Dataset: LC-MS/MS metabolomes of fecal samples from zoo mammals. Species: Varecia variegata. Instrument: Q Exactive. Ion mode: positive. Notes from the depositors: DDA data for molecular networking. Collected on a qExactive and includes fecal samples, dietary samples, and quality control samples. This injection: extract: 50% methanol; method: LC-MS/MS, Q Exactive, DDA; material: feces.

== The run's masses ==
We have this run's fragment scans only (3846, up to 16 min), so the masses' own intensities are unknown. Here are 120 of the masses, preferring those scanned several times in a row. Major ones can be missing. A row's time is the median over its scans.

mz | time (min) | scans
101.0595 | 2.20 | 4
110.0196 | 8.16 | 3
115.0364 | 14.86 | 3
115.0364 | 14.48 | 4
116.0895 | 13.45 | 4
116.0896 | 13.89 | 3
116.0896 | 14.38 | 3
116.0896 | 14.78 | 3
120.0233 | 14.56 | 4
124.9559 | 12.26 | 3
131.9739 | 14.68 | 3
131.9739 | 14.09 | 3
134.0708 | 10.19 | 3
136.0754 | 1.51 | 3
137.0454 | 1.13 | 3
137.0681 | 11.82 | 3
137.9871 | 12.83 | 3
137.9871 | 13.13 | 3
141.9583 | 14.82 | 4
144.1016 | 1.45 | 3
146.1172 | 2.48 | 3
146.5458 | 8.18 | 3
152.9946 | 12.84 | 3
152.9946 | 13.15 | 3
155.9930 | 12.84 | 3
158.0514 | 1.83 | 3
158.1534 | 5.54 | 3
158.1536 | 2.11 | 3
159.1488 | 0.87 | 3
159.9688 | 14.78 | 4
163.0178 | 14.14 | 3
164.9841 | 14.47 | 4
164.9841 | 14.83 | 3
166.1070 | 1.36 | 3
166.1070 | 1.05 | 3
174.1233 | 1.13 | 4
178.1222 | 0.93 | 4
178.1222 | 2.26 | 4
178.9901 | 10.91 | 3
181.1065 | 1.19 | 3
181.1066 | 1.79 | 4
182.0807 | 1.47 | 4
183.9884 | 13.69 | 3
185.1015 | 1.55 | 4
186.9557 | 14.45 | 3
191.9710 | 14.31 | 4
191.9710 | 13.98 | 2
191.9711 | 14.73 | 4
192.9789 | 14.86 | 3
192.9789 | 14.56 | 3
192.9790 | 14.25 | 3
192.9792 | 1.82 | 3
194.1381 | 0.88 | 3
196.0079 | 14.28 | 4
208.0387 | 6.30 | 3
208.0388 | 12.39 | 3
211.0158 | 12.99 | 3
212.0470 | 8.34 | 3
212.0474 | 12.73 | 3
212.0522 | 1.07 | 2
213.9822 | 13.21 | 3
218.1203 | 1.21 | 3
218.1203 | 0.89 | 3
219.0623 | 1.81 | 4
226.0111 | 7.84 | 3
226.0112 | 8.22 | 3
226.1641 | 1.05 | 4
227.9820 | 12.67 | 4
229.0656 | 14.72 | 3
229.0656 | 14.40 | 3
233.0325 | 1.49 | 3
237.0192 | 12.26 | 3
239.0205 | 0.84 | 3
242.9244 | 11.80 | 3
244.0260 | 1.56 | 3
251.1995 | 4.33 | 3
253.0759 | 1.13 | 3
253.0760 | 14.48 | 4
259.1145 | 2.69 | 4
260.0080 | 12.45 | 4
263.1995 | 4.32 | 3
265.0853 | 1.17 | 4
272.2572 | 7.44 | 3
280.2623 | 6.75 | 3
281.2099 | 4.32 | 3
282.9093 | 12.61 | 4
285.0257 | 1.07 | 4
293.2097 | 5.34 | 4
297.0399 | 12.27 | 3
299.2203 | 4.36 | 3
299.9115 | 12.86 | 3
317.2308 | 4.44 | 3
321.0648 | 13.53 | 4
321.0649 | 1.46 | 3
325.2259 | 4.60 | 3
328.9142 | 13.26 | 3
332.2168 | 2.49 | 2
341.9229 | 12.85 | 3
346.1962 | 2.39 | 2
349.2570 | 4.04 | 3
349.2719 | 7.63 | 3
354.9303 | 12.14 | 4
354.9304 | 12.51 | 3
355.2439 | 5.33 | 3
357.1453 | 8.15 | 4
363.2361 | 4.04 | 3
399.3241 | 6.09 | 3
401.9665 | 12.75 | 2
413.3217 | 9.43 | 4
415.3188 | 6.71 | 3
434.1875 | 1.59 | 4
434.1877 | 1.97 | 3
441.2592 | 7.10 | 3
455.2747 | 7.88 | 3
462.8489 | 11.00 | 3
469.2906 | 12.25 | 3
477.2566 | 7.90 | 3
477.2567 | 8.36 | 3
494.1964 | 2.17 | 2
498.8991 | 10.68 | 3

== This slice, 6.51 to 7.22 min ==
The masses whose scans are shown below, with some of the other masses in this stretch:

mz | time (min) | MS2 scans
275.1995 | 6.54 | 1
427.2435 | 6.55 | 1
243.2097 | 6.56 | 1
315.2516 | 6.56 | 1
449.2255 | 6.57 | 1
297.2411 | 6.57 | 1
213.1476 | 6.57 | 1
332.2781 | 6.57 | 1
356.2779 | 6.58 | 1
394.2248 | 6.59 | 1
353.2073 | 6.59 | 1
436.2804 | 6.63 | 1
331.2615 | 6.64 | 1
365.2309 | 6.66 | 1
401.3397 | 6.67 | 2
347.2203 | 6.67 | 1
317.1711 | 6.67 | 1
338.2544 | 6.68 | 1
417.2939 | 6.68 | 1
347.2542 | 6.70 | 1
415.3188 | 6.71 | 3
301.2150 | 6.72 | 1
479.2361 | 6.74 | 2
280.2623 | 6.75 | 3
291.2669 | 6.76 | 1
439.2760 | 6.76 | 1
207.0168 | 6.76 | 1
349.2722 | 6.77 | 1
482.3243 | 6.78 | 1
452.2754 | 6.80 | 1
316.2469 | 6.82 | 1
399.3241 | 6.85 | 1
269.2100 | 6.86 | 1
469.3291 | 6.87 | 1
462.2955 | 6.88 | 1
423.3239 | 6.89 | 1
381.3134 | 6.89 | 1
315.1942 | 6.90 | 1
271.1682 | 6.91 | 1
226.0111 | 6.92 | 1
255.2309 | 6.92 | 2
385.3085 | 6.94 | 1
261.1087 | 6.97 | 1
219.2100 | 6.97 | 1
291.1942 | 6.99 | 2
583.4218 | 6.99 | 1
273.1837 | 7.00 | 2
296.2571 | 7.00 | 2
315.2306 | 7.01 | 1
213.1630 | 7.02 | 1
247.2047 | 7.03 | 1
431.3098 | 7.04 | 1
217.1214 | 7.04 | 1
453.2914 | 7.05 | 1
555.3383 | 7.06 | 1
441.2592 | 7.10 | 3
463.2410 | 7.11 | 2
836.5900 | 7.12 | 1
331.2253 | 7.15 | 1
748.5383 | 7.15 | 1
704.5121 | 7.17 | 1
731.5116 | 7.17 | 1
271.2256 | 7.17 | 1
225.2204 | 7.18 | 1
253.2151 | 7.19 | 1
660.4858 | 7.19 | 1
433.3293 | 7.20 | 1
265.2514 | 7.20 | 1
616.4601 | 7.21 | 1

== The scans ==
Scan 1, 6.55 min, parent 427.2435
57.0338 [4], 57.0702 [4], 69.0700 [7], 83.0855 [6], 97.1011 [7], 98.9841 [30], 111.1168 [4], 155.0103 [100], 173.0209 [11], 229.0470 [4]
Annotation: Ion formula probably C24H36NaO5+. Another ion of the same compound would help confirm this.
Assigned peaks: 229.0470: C11H10NaO4+ (C13H26O lost); 173.0209: C8H6NaO3+; 97.1011: C7H13+; 83.0855: C6H11+; 69.0700: C5H9+; 57.0702: C4H9+; 57.0338: C3H5O+

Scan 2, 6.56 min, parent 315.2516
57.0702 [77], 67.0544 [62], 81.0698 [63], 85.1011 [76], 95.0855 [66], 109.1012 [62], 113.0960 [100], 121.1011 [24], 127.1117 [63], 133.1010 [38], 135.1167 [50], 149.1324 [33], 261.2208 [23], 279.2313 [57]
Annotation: A weak lead: FA 18:1;O2, C18H34O4, [M+H]+.
Assigned peaks: 279.2313: C18H31O2+ (2 H2O lost); 261.2208: C18H29O+ (3 H2O lost); 149.1324: C11H17+; 135.1167: C10H15+; 133.1010: C10H13+; 127.1117: C8H15O+ (C10H20O3 lost); 121.1011: C9H13+; 113.0960: C7H13O+; 109.1012: C8H13+; 95.0855: C7H11+; 85.1011: C6H13+; 81.0698: C6H9+; 67.0544: C5H7+; 57.0702: C4H9+

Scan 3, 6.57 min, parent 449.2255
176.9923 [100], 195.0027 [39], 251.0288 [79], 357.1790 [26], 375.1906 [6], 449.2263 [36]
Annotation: Formula candidates: C19H39NaO8P+, score 0.87. Top candidate: [M+Na]+ of C19H39O8P. If C19H39NaO8P+: assigned ions: 375.1906 C16H33NaO6P+, 357.1790 C16H31NaO5P+, 251.0288 C6H13NaO7P+, 195.0027 C3H9NaO6P+, 176.9923 C3H7NaO5P+.

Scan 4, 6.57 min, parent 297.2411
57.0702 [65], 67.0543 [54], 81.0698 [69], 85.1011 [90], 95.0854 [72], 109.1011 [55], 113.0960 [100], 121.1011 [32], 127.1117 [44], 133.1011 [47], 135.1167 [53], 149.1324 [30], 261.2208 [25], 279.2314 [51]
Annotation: Ion formula C18H33O3+; adduct and structure open. Class: Fatty Acyls.
Assigned peaks: 279.2314: C18H31O2+ (H2O lost); 261.2208: C18H29O+ (2 H2O lost); 149.1324: C11H17+ (C7H16O3 lost); 135.1167: C10H15+ (C8H18O3 lost); 133.1011: C10H13+; 127.1117: C8H15O+ (C10H18O2 lost); 121.1011: C9H13+ (C9H20O3 lost); 113.0960: C7H13O+ (C11H20O2 lost); 109.1011: C8H13+ (C10H20O3 lost); 95.0854: C7H11+; 85.1011: C6H13+; 81.0698: C6H9+; 67.0543: C5H7+; 57.0702: C4H9+

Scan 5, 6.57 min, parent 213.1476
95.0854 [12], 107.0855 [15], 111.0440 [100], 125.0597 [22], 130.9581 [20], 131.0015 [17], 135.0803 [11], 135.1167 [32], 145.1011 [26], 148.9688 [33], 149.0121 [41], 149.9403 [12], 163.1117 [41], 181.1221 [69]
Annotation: Ion C12H21O3+, likely [M+H]+ of C12H20O3; structure open.
Assigned peaks: 181.1221: C11H17O2+ (CH4O lost); 163.1117: C11H15O+; 145.1011: C11H13+; 135.1167: C10H15+ (C2H6O3 lost); 135.0803: C9H11O+; 125.0597: C7H9O2+ (C5H12O lost); 111.0440: C6H7O2+ (C6H14O lost); 107.0855: C8H11+ (C4H10O3 lost); 95.0854: C7H11+ (C5H10O3 lost)

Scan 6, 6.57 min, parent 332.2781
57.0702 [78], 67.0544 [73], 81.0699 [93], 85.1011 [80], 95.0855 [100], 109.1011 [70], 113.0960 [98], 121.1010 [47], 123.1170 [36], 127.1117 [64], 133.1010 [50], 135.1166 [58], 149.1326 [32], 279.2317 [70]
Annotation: Elutes with scan 2, and the two masses fit one molecule, C18H34O4, as [M+H]+ there and [M+NH4]+ here. The ion is then C18H38NO4+.
Assigned peaks: 279.2317: C18H31O2+ (2 H2O + NH3 lost); 149.1326: C11H17+; 135.1166: C10H15+; 133.1010: C10H13+; 127.1117: C8H15O+; 123.1170: C9H15+; 121.1010: C9H13+; 113.0960: C7H13O+; 109.1011: C8H13+; 95.0855: C7H11+; 85.1011: C6H13+; 81.0699: C6H9+; 67.0544: C5H7+; 57.0702: C4H9+

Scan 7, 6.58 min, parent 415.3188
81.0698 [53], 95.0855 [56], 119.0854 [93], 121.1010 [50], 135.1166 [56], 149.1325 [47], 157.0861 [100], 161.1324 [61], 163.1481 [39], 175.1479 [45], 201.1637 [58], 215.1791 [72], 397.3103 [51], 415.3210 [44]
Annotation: Ion formula C27H43O3+; adduct and structure open. Class: Steroids and steroid derivatives.
Assigned peaks: 415.3210: C27H43O3+ precursor; 397.3103: C27H41O2+ (H2O lost); 215.1791: C16H23+; 201.1637: C15H21+; 175.1479: C13H19+; 163.1481: C12H19+; 161.1324: C12H17+; 157.0861: C8H13O3+; 149.1325: C11H17+; 135.1166: C10H15+; 121.1010: C9H13+; 119.0854: C9H11+; 95.0855: C7H11+; 81.0698: C6H9+

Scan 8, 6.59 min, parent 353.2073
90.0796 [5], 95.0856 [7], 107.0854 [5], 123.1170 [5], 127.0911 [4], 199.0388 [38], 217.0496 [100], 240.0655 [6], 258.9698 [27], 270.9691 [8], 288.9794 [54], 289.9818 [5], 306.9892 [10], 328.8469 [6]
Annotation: Comes out with scan 2, and the two masses fit one molecule, C18H34O4, as [M+H]+ there and [M+K]+ here. The ion is then C18H34KO4+.

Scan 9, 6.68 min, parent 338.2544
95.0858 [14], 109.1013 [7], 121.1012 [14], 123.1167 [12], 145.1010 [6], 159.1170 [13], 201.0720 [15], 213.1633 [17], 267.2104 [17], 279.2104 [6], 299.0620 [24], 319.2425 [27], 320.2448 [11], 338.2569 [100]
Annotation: Ion formula probably C24H33O+. The selected precursor is its M+1 isotope peak.

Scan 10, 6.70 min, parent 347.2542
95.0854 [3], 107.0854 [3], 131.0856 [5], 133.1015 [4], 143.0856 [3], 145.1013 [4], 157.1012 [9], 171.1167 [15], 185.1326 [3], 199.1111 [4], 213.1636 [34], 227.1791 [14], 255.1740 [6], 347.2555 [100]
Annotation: Ion C20H36NaO3+, likely [M+Na]+ of C20H36O3; structure open. This scan alone may not settle the call.
Assigned peaks: 347.2555: C20H36NaO3+ precursor; 227.1791: C17H23+; 185.1326: C14H17+; 171.1167: C13H15+; 157.1012: C12H13+; 145.1013: C11H13+; 143.0856: C11H11+; 133.1015: C10H13+; 131.0856: C10H11+; 107.0854: C8H11+; 95.0854: C7H11+

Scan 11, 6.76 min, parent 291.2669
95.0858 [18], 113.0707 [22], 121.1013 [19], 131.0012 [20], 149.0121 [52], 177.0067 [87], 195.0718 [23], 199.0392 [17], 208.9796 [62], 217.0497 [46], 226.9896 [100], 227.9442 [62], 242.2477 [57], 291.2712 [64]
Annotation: Small ions: 121.1013 C9H13+, 95.0858 C7H11+.

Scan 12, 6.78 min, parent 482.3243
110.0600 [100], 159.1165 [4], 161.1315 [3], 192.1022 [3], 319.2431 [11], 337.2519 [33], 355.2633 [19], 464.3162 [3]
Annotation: Ion formula probably C30H44NO4+. Class: Steroids and steroid derivatives. This scan alone may not settle the call.
Assigned peaks: 355.2633: C24H35O2+ (C6H9NO2 lost); 337.2519: C24H33O+ (C6H11NO3 lost); 110.0600: C6H8NO+

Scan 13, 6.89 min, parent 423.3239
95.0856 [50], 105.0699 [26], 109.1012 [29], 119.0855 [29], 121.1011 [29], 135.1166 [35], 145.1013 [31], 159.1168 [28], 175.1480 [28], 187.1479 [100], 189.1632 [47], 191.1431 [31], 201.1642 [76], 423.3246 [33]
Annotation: Ion formula C29H43O2+; adduct and structure open.
Assigned peaks: 423.3246: C29H43O2+ precursor; 201.1642: C15H21+; 191.1431: C13H19O+; 189.1632: C14H21+; 187.1479: C14H19+; 175.1480: C13H19+; 159.1168: C12H15+; 145.1013: C11H13+; 135.1166: C10H15+; 121.1011: C9H13+; 119.0855: C9H11+; 109.1012: C8H13+; 105.0699: C8H9+; 95.0856: C7H11+

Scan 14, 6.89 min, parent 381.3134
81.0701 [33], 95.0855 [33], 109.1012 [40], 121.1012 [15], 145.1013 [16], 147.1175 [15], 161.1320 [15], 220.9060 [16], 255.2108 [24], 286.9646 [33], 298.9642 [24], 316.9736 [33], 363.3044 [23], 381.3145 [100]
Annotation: Ion formula C27H41O+; adduct and structure open. Class: Steroids and steroid derivatives.
Assigned peaks: 381.3145: C27H41O+ precursor; 363.3044: C27H39+ (H2O lost); 255.2108: C19H27+ (C8H14O lost); 161.1320: C12H17+; 147.1175: C11H15+; 145.1013: C11H13+; 121.1012: C9H13+; 109.1012: C8H13+; 95.0855: C7H11+; 81.0701: C6H9+

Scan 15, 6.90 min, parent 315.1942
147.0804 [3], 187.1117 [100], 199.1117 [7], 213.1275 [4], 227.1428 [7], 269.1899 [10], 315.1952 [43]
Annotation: Neutral formula C20H26O3 ([M+H]+); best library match 1,4a-dimethyl-9-oxo-7-propan-2-yl-3,4,10,10a-tetrahydro-2H-phenanthrene-1-carboxylic acid, SMILES CC(C)c1ccc2c(c1)C(=O)CC1C(C)(C(=O)O)CCCC21C. Compound class: Prenol lipids.
Assigned peaks: 315.1952: C20H27O3+ precursor; 269.1899: C19H25O+ (CH2O2 lost); 227.1428: C16H19O+ (C4H8O2 lost); 213.1275: C15H17O+ (C5H10O2 lost); 199.1117: C14H15O+ (C6H12O2 lost); 187.1117: C13H15O+ (C7H12O2 lost); 147.0804: C10H11O+ (C10H16O2 lost)

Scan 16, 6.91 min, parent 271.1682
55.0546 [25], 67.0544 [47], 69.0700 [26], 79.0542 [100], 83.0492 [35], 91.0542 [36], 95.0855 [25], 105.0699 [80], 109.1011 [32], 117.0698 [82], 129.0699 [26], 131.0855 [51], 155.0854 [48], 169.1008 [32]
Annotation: Ion formula C18H23O2+; adduct and structure open.
Assigned peaks: 169.1008: C13H13+ (C5H10O2 lost); 155.0854: C12H11+ (C6H12O2 lost); 131.0855: C10H11+ (C8H12O2 lost); 129.0699: C10H9+ (C8H14O2 lost); 117.0698: C9H9+ (C9H14O2 lost); 109.1011: C8H13+ (C10H10O2 lost); 105.0699: C8H9+ (C10H14O2 lost); 95.0855: C7H11+ (C11H12O2 lost); 91.0542: C7H7+ (C11H16O2 lost); 83.0492: C5H7O+ (C13H16O lost); 79.0542: C6H7+ (C12H16O2 lost); 69.0700: C5H9+; 67.0544: C5H7+; 55.0546: C4H7+

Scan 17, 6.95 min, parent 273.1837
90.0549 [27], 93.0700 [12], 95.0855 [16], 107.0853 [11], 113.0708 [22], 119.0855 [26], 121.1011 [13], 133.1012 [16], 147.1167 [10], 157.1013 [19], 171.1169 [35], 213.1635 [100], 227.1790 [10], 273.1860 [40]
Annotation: Ion formula C18H25O2+; adduct and structure open.
Assigned peaks: 273.1860: C18H25O2+ precursor; 227.1790: C17H23+ (CH2O2 lost); 213.1635: C16H21+ (C2H4O2 lost); 171.1169: C13H15+ (C5H10O2 lost); 157.1013: C12H13+ (C6H12O2 lost); 147.1167: C11H15+ (C7H10O2 lost); 133.1012: C10H13+ (C8H12O2 lost); 121.1011: C9H13+ (C9H12O2 lost); 119.0855: C9H11+ (C9H14O2 lost); 107.0853: C8H11+ (C10H14O2 lost); 95.0855: C7H11+ (C11H14O2 lost); 93.0700: C7H9+ (C11H16O2 lost)

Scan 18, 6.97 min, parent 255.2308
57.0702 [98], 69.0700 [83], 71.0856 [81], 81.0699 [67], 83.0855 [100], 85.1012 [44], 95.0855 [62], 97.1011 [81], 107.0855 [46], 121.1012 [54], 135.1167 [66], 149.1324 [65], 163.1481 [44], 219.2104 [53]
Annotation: Ion formula C16H31O2+; adduct and structure open. Class: Fatty Acyls.
Assigned peaks: 219.2104: C16H27+ (2 H2O lost); 135.1167: C10H15+; 121.1012: C9H13+; 107.0855: C8H11+; 97.1011: C7H13+ (C9H18O2 lost); 95.0855: C7H11+ (C9H20O2 lost); 85.1012: C6H13+ (C10H18O2 lost); 83.0855: C6H11+ (C10H20O2 lost); 81.0699: C6H9+ (C10H22O2 lost); 71.0856: C5H11+ (C11H20O2 lost); 69.0700: C5H9+ (C11H22O2 lost); 57.0702: C4H9+ (C12H22O2 lost)

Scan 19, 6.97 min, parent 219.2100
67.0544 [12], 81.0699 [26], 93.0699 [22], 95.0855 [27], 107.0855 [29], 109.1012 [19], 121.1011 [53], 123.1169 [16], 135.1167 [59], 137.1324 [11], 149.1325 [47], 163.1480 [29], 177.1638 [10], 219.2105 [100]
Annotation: Ion formula C16H27+; adduct and structure open.
Assigned peaks: 219.2105: C16H27+ precursor; 177.1638: C13H21+ (C3H6 lost); 163.1480: C12H19+ (C4H8 lost); 149.1325: C11H17+ (C5H10 lost); 137.1324: C10H17+ (C6H10 lost); 135.1167: C10H15+ (C6H12 lost); 123.1169: C9H15+ (C7H12 lost); 121.1011: C9H13+ (C7H14 lost); 109.1012: C8H13+ (C8H14 lost); 107.0855: C8H11+ (C8H16 lost); 95.0855: C7H11+ (C9H16 lost); 93.0699: C7H9+ (C9H18 lost); 81.0699: C6H9+ (C10H18 lost); 67.0544: C5H7+ (C11H20 lost)

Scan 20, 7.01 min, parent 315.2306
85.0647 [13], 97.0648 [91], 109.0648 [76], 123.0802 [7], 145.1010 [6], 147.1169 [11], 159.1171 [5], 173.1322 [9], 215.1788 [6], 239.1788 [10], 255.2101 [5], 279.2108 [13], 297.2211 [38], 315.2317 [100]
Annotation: Level 2: progesterone | C21H30O2 | [M+H]+ | CC(=O)C1CCC2C3CCC4=CC(=O)CCC4(C)C3CCC12C The isomer CC(=O)C1CCC2C3CC=C4CC(=O)CCC4(C)C3CCC12C fits about as well. (Lipids and lipid-like molecules / Steroids and steroid derivatives).
Assigned peaks: 315.2317: C21H31O2+ precursor; 297.2211: C21H29O+ (H2O lost); 279.2108: C21H27+ (2 H2O lost); 255.2101: C19H27+ (C2H4O2 lost); 239.1788: C18H23+ (C3H8O2 lost); 215.1788: C16H23+ (C5H8O2 lost); 173.1322: C13H17+ (C8H14O2 lost); 159.1171: C12H15+ (C9H16O2 lost); 147.1169: C11H15+ (C10H16O2 lost); 145.1010: C11H13+ (C10H18O2 lost); 123.0802: C8H11O+ (C13H20O lost); 109.0648: C7H9O+; 97.0648: C6H9O+; 85.0647: C5H9O+

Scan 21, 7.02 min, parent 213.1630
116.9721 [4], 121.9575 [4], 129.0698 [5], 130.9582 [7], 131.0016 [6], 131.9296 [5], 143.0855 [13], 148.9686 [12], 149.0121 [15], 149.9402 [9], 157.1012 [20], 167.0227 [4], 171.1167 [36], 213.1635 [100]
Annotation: Ion formula C16H21+; adduct and structure open.
Assigned peaks: 213.1635: C16H21+ precursor; 171.1167: C13H15+ (C3H6 lost); 157.1012: C12H13+ (C4H8 lost); 143.0855: C11H11+ (C5H10 lost); 129.0698: C10H9+ (C6H12 lost)

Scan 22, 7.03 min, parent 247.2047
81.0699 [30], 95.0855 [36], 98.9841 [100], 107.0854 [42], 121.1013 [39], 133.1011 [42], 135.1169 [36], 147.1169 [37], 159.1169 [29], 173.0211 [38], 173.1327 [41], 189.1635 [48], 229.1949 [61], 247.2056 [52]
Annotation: Ion formula C17H27O+; adduct and structure open.
Assigned peaks: 247.2056: C17H27O+ precursor; 229.1949: C17H25+ (H2O lost); 189.1635: C14H21+ (C3H6O lost); 173.1327: C13H17+ (C4H10O lost); 159.1169: C12H15+ (C5H12O lost); 147.1169: C11H15+ (C6H12O lost); 135.1169: C10H15+ (C7H12O lost); 133.1011: C10H13+ (C7H14O lost); 121.1013: C9H13+ (C8H14O lost); 107.0854: C8H11+ (C9H16O lost); 95.0855: C7H11+ (C10H16O lost); 81.0699: C6H9+ (C11H18O lost)

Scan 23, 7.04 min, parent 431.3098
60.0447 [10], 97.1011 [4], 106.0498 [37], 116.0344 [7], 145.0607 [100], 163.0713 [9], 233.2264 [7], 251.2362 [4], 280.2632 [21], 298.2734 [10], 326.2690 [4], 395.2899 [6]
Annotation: Ion C22H43N2O6+, likely [M+H]+ of C22H42N2O6; structure open. Class: Carboxylic acids and derivatives.
Assigned peaks: 395.2899: C22H39N2O4+ (2 H2O lost); 298.2734: C18H36NO2+ (C4H7NO4 lost); 280.2632: C18H34NO+ (C4H9NO5 lost); 251.2362: C17H31O+ (C5H12N2O5 lost); 233.2264: C17H29+ (C5H14N2O6 lost); 163.0713: C5H11N2O4+; 145.0607: C5H9N2O3+; 116.0344: C4H6NO3+; 106.0498: C3H8NO3+; 60.0447: C2H6NO+

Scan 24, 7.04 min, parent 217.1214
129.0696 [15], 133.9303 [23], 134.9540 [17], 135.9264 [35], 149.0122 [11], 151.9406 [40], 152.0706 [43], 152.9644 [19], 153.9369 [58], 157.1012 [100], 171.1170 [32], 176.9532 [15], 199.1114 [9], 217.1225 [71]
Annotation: Ion formula C14H17O2+; adduct and structure open.

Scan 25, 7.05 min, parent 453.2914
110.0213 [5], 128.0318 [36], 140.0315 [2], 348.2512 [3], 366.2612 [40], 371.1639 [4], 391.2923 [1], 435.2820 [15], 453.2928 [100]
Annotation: Comes out with scan 23, and the two masses fit one molecule, C22H42N2O6, as [M+H]+ there and [M+Na]+ here. So this ion is probably C22H42N2NaO6+.
Assigned peaks: 453.2928: C22H42N2NaO6+ precursor; 435.2820: C22H40N2NaO5+ (H2O lost); 366.2612: C19H37NNaO4+ (C3H5NO2 lost); 348.2512: C19H35NNaO3+ (C3H7NO3 lost); 140.0315: C4H7NNaO3+; 128.0318: C3H7NNaO3+; 110.0213: C3H5NNaO2+
Ranked candidates for C22H42N2O6 [M+Na]+: 44% N-3-hydroxy-13-methyl-hexadecanoyl glycyl-serine, CC(C)CCCCCCCCCCCC(O)CC(=O)NCC(=O)NC(CO)C(=O)O; 5% CCCCCCCCCCCCCCC(O)CC(=O)NCC(=O)NC(CO)C(=O)O (in silico); 51% not listed

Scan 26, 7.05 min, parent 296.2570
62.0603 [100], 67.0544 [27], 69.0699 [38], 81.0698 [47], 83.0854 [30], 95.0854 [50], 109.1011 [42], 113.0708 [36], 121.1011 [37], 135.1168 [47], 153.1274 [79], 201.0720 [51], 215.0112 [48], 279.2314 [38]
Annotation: N-acylethanolamine; NAE 16:2; C18H33NO2; [M+H]+.
Assigned peaks: 279.2314: C18H31O2+ (NH3 lost); 153.1274: C10H17O+ (C8H17NO lost); 135.1168: C10H15+ (C8H19NO2 lost); 121.1011: C9H13+ (C9H21NO2 lost); 109.1011: C8H13+ (C10H21NO2 lost); 95.0854: C7H11+; 83.0854: C6H11+; 81.0698: C6H9+; 69.0699: C5H9+; 67.0544: C5H7+; 62.0603: C2H8NO+

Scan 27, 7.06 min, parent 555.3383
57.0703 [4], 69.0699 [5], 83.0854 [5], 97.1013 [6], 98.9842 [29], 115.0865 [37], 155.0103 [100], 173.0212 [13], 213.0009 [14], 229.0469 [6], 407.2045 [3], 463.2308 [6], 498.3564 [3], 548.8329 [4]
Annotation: A weak lead: LPS 19:1, C25H48NO9P, [M+NH4]+.
Assigned peaks: 229.0469: C6H14O7P+; 173.0212: C3H10O6P+; 155.0103: C3H8O5P+; 115.0865: C5H11N2O+; 98.9842: H4O4P+; 97.1013: C7H13+; 83.0854: C6H11+; 69.0699: C5H9+

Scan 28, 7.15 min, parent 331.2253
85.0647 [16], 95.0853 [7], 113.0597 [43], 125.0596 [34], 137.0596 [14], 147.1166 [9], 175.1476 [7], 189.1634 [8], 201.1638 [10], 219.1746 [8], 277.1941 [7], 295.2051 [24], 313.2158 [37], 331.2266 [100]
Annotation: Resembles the [M+H]+ spectrum of progesterone (CC(=O)C1CCC2C3CCC4=CC(=O)CCC4(C)C3CCC12C, m/z 315.2319); the precursor differs by +O. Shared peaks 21, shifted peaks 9. Likely C21H30O3, observed as [M+H]+. Treat the relationship as a lead only.
Assigned peaks: 331.2266: C21H31O3+ precursor; 313.2158: C21H29O2+ (H2O lost); 295.2051: C21H27O+ (2 H2O lost); 201.1638: C15H21+ (C6H10O3 lost); 147.1166: C11H15+ (C10H16O3 lost); 137.0596: C8H9O2+ (C13H22O lost); 125.0596: C7H9O2+; 113.0597: C6H9O2+; 95.0853: C7H11+; 85.0647: C5H9O+

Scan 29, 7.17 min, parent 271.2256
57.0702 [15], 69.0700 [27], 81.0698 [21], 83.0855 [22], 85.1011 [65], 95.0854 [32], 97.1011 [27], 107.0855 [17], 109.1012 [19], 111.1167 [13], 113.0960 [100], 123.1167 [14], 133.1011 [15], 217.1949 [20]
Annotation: Ion C16H31O3+, likely [M+H]+ of C16H30O3; structure open.
Assigned peaks: 217.1949: C16H25+ (3 H2O lost); 133.1011: C10H13+; 123.1167: C9H15+ (C7H16O3 lost); 113.0960: C7H13O+ (C9H18O2 lost); 111.1167: C8H15+ (C8H16O3 lost); 109.1012: C8H13+ (C8H18O3 lost); 107.0855: C8H11+; 97.1011: C7H13+ (C9H18O3 lost); 95.0854: C7H11+ (C9H20O3 lost); 85.1011: C6H13+ (C10H18O3 lost); 83.0855: C6H11+ (C10H20O3 lost); 81.0698: C6H9+ (C10H22O3 lost); 69.0700: C5H9+; 57.0702: C4H9+

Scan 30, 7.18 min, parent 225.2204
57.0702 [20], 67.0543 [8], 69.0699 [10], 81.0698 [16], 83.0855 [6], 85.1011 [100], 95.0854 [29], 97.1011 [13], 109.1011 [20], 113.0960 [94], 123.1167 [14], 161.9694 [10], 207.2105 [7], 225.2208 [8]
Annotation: Ion formula C15H29O+; adduct and structure open.
Assigned peaks: 225.2208: C15H29O+ precursor; 207.2105: C15H27+ (H2O lost); 123.1167: C9H15+ (C6H14O lost); 113.0960: C7H13O+ (C8H16 lost); 109.1011: C8H13+ (C7H16O lost); 97.1011: C7H13+ (C8H16O lost); 95.0854: C7H11+ (C8H18O lost); 85.1011: C6H13+ (C9H16O lost); 83.0855: C6H11+ (C9H18O lost); 81.0698: C6H9+ (C9H20O lost); 69.0699: C5H9+ (C10H20O lost); 67.0543: C5H7+ (C10H22O lost); 57.0702: C4H9+ (C11H20O lost)

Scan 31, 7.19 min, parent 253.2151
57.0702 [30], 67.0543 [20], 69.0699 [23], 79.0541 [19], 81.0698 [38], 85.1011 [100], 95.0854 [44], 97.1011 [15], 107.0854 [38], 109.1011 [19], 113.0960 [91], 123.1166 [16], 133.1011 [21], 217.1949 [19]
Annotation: Elutes with scan 29, and together they fit one molecule, C16H30O3, as [M+H]+ there and [M+H-H2O]+ here. [M+H-H2O]+ of C16H30O3; best candidate, uncertain: 10-keto palmitic acid, CCCCCCC(=O)CCCCCCCCC(=O)O. Class: Fatty Acyls.
Assigned peaks: 217.1949: C16H25+ (2 H2O lost); 133.1011: C10H13+; 123.1166: C9H15+ (C7H14O2 lost); 113.0960: C7H13O+ (C9H16O lost); 109.1011: C8H13+ (C8H16O2 lost); 107.0854: C8H11+ (C8H18O2 lost); 97.1011: C7H13+ (C9H16O2 lost); 95.0854: C7H11+ (C9H18O2 lost); 85.1011: C6H13+ (C10H16O2 lost); 81.0698: C6H9+ (C10H20O2 lost); 79.0541: C6H7+ (C10H22O2 lost); 69.0699: C5H9+ (C11H20O2 lost); 67.0543: C5H7+ (C11H22O2 lost); 57.0702: C4H9+ (C12H20O2 lost)
Ranked candidates for C16H30O3 [M+H-H2O]+: 58% 10-keto palmitic acid, CCCCCCC(=O)CCCCCCCCC(=O)O; 42% not listed

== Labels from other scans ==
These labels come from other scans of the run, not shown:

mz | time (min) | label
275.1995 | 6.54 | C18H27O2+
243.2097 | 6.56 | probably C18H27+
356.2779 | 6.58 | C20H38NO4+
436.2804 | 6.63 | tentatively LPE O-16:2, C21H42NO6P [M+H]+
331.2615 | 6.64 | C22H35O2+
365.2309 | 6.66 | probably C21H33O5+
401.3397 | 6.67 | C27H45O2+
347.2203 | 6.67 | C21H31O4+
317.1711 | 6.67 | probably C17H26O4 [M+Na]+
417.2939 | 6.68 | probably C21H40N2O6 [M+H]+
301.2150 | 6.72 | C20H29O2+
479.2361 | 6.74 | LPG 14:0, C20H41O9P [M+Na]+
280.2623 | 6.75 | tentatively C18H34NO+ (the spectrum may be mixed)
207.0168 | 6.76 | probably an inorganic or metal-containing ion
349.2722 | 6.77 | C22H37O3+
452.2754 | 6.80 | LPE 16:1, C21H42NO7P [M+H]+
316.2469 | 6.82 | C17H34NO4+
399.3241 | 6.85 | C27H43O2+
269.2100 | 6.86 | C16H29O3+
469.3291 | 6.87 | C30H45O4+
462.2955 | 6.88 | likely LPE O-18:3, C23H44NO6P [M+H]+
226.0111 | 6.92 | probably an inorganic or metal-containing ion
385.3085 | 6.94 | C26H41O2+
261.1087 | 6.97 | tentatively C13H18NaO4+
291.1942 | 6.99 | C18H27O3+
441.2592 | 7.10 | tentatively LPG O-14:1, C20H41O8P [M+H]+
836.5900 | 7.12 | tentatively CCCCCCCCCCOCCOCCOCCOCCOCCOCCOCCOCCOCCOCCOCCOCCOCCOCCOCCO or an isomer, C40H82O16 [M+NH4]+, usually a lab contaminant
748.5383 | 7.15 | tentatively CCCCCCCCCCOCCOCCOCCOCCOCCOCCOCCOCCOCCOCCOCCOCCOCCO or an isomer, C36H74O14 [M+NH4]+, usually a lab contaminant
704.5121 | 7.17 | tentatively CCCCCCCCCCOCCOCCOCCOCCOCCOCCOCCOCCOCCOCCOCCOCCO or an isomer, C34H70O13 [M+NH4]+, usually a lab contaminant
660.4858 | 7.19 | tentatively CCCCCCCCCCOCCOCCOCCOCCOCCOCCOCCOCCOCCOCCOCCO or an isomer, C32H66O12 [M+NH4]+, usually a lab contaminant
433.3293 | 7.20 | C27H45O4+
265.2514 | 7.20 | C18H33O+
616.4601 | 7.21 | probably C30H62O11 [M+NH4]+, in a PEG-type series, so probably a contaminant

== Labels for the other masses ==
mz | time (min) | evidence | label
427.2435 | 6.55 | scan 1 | tentatively C24H36NaO5+
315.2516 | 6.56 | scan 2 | tentatively FA 18:1;O2, C18H34O4 [M+H]+
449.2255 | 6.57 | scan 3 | unknown
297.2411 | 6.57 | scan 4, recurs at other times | C18H33O3+ (perhaps background, or a peak's tail)
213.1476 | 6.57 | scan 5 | probably C12H20O3 [M+H]+
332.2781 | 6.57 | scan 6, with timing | probably [M+NH4]+ of the molecule that gives 315.2516 (tentatively FA 18:1;O2)
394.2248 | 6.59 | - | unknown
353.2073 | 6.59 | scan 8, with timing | probably [M+K]+ of the molecule that gives 315.2516 (tentatively FA 18:1;O2)
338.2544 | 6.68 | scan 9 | perhaps an isotope peak of C24H33O+
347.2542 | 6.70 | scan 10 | probably C20H36O3 [M+Na]+
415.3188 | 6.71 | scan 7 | C27H43O3+
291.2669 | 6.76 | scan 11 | unknown
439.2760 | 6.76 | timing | probably [M+Na]+ of the molecule that gives 417.2939 (C21H40N2O6)
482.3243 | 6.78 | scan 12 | tentatively C30H44NO4+
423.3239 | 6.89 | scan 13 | C29H43O2+
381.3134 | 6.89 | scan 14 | C27H41O+
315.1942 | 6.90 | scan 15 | putatively 1,4a-dimethyl-9-oxo-7-propan-2-yl-3,4,10,10a-tetrahydro-2H-phenanthrene-1-carboxylic acid, C20H26O3 [M+H]+
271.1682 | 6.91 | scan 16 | C18H23O2+
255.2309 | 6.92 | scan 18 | C16H31O2+
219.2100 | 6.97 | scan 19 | C16H27+
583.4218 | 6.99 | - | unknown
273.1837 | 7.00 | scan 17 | C18H25O2+
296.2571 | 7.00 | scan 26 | NAE 16:2, C18H33NO2 [M+H]+
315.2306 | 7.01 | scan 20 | putatively progesterone or an isomer, C21H30O2 [M+H]+
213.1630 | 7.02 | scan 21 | C16H21+
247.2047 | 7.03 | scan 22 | C17H27O+
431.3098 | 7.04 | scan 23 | probably C22H42N2O6 [M+H]+
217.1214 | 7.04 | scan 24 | probably C14H17O2+
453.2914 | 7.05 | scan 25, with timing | probably [M+Na]+ of the molecule that gives 431.3098 (C22H42N2O6)
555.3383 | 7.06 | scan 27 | tentatively LPS 19:1, C25H48NO9P [M+NH4]+
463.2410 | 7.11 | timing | probably [M+Na]+ of the molecule that gives 441.2592 (tentatively LPG O-14:1)
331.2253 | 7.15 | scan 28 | probably C21H30O3 [M+H]+
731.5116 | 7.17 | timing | probably [M+H]+ of the molecule that gives 748.5383 (C36H74O14), usually a lab contaminant
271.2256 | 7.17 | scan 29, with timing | probably [M+H]+ of the molecule that gives 253.2151 (tentatively 10-keto palmitic acid)
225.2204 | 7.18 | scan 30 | C15H29O+
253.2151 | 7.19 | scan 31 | tentatively 10-keto palmitic acid, C16H30O3 [M+H-H2O]+

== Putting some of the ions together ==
- At 6.56 min, 3 masses probably come from one molecule, tentatively FA 18:1;O2 (C18H34O4): 315.2516 [M+H]+, 332.2781 [M+NH4]+ and 353.2073 [M+K]+.
- At 6.68 min, 2 masses probably come from one molecule, C21H40N2O6: 417.2939 [M+H]+ and 439.2760 [M+Na]+.
- At 7.04 min, 2 masses probably come from one molecule, C22H42N2O6: 431.3098 [M+H]+ and 453.2914 [M+Na]+.
- At 7.10 min, 2 masses probably come from one molecule, tentatively LPG O-14:1 (C20H41O8P): 441.2592 [M+H]+ and 463.2410 [M+Na]+.
- At 7.15 min, 2 masses probably come from one molecule, tentatively CCCCCCCCCCOCCOCCOCCOCCOCCOCCOCCOCCOCCOCCOCCOCCOCCO or an isomer (C36H74O14), usually a lab contaminant: 748.5383 [M+NH4]+ and 731.5116 [M+H]+.
- At 7.19 min, 2 masses probably come from one molecule, tentatively 10-keto palmitic acid (C16H30O3): 253.2151 [M+H-H2O]+ and 271.2256 [M+H]+.